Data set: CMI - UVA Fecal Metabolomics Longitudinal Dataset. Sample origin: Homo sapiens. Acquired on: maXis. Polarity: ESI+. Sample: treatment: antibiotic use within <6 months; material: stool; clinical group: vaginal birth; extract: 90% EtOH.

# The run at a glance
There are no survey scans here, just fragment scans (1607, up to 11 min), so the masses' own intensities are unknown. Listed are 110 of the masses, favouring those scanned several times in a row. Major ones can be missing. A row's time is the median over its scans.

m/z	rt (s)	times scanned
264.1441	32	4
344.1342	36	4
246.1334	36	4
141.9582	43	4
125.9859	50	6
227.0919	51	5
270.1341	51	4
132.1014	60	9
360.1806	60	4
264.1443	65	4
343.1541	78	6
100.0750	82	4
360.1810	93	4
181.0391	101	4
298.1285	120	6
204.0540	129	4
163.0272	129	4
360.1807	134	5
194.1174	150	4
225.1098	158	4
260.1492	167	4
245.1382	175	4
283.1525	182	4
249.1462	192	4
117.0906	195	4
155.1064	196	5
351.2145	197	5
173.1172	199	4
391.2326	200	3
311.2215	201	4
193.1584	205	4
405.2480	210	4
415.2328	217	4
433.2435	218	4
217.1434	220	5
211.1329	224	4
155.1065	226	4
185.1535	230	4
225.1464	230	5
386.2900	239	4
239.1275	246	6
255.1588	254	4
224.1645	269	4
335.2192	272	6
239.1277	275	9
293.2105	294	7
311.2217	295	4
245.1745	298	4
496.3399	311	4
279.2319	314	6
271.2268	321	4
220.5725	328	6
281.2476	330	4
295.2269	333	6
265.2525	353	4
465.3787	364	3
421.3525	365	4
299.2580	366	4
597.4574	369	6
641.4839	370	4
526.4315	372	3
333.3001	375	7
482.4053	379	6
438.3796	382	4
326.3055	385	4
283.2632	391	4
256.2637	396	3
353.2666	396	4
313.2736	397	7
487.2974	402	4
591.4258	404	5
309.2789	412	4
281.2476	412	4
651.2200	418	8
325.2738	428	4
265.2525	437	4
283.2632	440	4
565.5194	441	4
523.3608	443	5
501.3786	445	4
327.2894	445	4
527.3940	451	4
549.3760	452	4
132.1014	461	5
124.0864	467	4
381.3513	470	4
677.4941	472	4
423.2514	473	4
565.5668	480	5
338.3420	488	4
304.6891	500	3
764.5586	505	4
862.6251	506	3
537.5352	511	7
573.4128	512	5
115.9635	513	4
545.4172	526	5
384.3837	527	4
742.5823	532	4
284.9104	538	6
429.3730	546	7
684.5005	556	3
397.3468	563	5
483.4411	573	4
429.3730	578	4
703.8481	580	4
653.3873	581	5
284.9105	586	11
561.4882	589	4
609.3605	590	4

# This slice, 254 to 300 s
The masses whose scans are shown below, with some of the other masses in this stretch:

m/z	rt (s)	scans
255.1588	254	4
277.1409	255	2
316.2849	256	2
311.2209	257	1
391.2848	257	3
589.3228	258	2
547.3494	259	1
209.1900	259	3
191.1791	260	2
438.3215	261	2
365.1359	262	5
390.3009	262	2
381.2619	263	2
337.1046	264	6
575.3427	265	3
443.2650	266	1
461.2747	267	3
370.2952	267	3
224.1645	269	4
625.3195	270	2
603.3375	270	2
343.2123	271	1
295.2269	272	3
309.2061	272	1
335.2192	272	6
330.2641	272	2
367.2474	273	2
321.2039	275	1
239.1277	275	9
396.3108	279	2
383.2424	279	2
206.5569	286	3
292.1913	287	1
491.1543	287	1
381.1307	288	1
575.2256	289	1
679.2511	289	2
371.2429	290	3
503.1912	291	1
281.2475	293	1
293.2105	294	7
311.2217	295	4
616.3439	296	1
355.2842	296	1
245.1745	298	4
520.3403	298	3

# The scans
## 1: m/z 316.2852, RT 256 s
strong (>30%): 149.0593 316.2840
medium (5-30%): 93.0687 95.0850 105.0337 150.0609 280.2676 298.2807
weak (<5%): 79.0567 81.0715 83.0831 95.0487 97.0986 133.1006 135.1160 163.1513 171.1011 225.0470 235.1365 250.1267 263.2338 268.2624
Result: Composition C18H38NO3+; not identified further. A better scan would help confirm this.

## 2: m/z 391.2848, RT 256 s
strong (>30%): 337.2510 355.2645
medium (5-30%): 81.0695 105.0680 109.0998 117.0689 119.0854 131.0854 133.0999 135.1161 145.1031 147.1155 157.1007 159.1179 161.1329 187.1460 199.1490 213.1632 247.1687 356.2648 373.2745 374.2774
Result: Composition C24H39O4+; not identified further. A better scan would help confirm this.

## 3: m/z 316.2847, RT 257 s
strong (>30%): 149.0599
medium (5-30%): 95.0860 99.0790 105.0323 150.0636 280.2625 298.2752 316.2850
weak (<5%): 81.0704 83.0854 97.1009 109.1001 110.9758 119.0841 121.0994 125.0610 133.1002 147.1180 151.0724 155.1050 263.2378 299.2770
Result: Composition C18H38NO3+; not identified further. A better scan would help confirm this.

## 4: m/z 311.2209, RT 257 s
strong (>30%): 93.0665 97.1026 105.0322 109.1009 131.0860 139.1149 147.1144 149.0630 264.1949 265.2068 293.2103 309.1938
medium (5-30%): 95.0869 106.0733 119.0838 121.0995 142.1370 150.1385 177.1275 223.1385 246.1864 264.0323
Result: Tentative composition C18H31O4+. Some main peaks are unassigned, so the spectrum may be mixed.

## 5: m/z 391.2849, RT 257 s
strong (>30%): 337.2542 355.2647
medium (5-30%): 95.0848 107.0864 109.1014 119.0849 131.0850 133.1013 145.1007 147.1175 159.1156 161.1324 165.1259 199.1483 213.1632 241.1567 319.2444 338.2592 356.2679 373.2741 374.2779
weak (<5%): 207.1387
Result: Composition C24H39O4+; not identified further.

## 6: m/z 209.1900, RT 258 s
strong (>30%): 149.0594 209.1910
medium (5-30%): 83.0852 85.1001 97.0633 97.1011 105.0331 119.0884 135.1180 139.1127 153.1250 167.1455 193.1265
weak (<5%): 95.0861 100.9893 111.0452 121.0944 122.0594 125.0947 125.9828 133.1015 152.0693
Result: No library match. Formula: undetermined. Small ions: 97.1011 C7H13+, 83.0852 C6H11+.

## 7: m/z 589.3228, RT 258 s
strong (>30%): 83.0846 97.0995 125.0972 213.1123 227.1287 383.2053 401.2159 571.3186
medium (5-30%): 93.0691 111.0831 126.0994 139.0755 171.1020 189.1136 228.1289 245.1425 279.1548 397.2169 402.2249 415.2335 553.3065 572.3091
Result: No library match. Formula: undetermined. Small ions: 93.0691 C7H9+, 83.0846 C6H11+.

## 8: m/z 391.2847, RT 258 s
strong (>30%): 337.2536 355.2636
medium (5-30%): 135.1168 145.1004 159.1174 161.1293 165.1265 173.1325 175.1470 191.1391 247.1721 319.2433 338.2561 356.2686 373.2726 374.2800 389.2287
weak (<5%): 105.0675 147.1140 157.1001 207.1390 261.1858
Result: Composition C24H39O4+; not identified further. A better scan would help confirm this.

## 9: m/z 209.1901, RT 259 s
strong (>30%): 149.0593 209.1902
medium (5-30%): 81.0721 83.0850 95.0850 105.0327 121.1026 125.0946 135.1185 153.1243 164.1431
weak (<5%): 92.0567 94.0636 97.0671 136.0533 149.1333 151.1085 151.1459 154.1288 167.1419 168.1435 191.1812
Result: Composition C14H25O+; not identified further. A better scan would help confirm this.

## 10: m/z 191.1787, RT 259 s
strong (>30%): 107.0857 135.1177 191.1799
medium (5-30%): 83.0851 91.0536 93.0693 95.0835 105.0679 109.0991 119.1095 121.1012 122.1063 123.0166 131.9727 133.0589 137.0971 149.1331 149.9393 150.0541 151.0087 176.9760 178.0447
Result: Tentative composition C14H23+.

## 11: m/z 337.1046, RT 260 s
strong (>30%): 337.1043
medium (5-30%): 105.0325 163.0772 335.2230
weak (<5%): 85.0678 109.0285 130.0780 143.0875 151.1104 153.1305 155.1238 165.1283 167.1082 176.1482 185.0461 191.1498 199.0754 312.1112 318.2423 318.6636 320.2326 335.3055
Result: Tentative composition C18H18NaO5+. Another ion of the same compound would help confirm this.

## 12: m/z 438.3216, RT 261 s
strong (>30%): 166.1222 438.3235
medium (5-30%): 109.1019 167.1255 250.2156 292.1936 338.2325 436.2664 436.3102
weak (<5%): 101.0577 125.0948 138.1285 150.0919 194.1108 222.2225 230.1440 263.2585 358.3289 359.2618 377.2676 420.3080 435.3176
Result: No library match. Candidate ion formulas, none certain: C25H44NO5+, score 0.90. Top candidate: [M+H]+ of C25H43NO5. Assuming C25H44NO5+: assigned ions: 420.3080 C25H42NO4+, 377.2676 C23H37O4+, 338.2325 C19H32NO4+, 250.2156 C16H28NO+, 166.1222 C10H16NO+, 125.0948 C8H13O+.

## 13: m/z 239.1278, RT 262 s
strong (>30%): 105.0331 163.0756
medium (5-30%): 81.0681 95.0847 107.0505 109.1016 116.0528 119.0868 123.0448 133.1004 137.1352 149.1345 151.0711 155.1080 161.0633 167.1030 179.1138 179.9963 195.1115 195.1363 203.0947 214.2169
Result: Ion C13H19O4+, likely [M+H]+ of C13H18O4; structure open. Estimated probability 0.82. Likely class: Benzene and substituted derivatives.
Annotated peaks:
  m/z 95.0847 C7H11+
  m/z 105.0331 C7H5O+
  m/z 109.1016 C8H13+
  m/z 133.1004 C10H13+
  m/z 163.0756 C10H11O2+ loss of C3H8O2
  m/z 195.1363 C12H19O2+ loss of CO2

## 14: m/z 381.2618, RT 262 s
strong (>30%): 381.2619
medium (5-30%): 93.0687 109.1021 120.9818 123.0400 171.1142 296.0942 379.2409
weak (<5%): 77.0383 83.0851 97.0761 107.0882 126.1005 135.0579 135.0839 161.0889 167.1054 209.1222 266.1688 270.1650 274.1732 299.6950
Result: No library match. Formula: undetermined. Small ions: 97.0761 C5H9N2+, 83.0851 C6H11+, 77.0383 C6H5+.

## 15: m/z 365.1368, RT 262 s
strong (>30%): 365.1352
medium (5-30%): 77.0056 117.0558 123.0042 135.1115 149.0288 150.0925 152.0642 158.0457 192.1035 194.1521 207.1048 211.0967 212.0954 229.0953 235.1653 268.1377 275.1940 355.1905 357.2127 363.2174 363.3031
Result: Tentative composition C20H22NaO5+. A better scan would help confirm this.

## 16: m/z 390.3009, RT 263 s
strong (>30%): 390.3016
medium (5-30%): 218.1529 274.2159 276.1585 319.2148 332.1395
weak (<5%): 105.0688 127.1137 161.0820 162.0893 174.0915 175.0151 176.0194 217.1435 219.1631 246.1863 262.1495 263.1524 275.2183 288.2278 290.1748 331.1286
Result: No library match. Candidate ion formulas, none certain: C24H40NO3+, score 0.55. Top candidate: [M+H]+ of C24H39NO3. Assuming C24H40NO3+: assigned ions: 290.1748 C17H24NO3+, 276.1585 C16H22NO3+, 274.2159 C18H28NO+, 218.1529 C14H20NO+, 174.0915 C11H12NO+, 105.0688 C8H9+.

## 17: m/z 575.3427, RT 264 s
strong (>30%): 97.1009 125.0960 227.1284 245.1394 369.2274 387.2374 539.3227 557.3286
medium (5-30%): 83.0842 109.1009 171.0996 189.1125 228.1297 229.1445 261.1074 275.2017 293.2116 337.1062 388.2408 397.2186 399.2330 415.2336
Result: Tentative composition C29H51O11+. A better scan would help confirm this.

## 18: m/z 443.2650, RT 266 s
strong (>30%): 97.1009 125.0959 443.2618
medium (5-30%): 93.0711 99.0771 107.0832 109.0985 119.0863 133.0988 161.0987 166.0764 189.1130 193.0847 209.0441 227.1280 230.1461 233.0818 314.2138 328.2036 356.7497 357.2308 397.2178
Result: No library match. Formula: undetermined. Small ions: 125.0959 C8H13O+, 97.1009 C7H13+.

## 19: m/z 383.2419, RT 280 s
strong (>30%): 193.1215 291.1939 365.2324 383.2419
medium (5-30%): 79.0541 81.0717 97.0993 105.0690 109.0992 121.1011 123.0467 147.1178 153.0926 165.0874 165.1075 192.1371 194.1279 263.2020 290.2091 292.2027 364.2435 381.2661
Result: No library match. Formula: undetermined. Small ions: 121.1011 C9H13+, 105.0690 C8H9+, 79.0541 C6H7+.

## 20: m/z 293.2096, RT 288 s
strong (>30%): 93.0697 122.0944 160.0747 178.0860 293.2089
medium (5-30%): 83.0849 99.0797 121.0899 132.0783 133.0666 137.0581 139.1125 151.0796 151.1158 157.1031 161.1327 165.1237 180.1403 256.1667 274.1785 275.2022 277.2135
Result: Tentative composition C18H29O3+. A better scan would help confirm this.

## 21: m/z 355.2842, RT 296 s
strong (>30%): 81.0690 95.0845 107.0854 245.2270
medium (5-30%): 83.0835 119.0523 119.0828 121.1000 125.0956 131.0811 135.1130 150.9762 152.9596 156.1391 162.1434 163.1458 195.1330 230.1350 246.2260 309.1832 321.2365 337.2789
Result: Composition C21H39O4+; not identified further. May be an in-source fragment. Some main peaks are unassigned, so the spectrum may be mixed.

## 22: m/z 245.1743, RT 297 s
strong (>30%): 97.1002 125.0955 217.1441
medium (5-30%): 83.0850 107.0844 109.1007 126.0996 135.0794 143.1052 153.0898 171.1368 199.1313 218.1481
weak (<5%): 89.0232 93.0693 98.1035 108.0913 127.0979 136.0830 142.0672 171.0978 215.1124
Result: [M+H]+ of C13H24O4, probably Diethyl azelate, CCOC(=O)CCCCCCCC(=O)OCC. Estimated probability 0.78.
Annotated peaks:
  m/z 83.0850 C6H11+
  m/z 89.0232 C3H5O3+
  m/z 93.0693 C7H9+
  m/z 97.1002 C7H13+
  m/z 107.0844 C8H11+
  m/z 109.1007 C8H13+
  m/z 125.0955 C8H13O+
  m/z 143.1052 C8H15O2+ (piece *CCCCCC(=O)OCC)
  m/z 171.1368 C10H19O2+ (piece *CCCCCCCC(=O)OCC)
  m/z 199.1313 C11H19O3+ loss of C2H6O
Possible structures for C13H24O4 [M+H]+ (probability):
  Diethyl azelate, CCOC(=O)CCCCCCCC(=O)OCC, p=78%
  not listed, p=22%

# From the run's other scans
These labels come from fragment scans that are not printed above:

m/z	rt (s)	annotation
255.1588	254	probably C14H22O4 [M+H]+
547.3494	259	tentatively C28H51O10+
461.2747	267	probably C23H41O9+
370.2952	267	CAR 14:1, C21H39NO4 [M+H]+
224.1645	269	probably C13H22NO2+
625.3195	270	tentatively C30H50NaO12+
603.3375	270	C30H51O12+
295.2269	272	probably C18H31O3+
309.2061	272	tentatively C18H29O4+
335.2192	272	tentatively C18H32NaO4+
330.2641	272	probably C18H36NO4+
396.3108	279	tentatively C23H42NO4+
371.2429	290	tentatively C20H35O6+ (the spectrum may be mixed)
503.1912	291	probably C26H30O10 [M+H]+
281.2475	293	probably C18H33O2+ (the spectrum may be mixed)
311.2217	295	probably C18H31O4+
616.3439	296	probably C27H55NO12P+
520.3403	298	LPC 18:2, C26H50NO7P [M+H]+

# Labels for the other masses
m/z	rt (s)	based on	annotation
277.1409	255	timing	probably [M+Na]+ of the molecule that gives 255.1588 (C14H22O4)
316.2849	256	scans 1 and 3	probably C18H38NO3+
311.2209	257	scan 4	tentatively C18H31O4+ (the spectrum may be mixed)
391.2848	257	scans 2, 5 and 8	probably C24H39O4+
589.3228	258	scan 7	unknown
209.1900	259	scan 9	probably C14H25O+
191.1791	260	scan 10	tentatively C14H23+
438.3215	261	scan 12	unknown
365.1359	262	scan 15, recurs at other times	tentatively C20H22NaO5+ (perhaps background, or a peak's tail)
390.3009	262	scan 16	unknown
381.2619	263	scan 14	unknown
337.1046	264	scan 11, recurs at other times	tentatively C18H18NaO5+ (perhaps background, or a peak's tail)
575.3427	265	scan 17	tentatively C29H51O11+
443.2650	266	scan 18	unknown
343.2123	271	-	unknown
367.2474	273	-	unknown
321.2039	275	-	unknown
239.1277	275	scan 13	probably C13H18O4 [M+H]+
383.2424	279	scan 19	unknown
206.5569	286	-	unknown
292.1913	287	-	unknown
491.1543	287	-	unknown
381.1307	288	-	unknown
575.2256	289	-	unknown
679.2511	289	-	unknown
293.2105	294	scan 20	tentatively C18H29O3+
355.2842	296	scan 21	probably C21H39O4+ (the spectrum may be mixed)
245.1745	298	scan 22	likely Diethyl azelate, C13H24O4 [M+H]+, usually a lab contaminant

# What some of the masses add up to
- At 254 s, 2 masses probably come from one molecule, C14H22O4: 255.1588 [M+H]+ and 277.1409 [M+Na]+.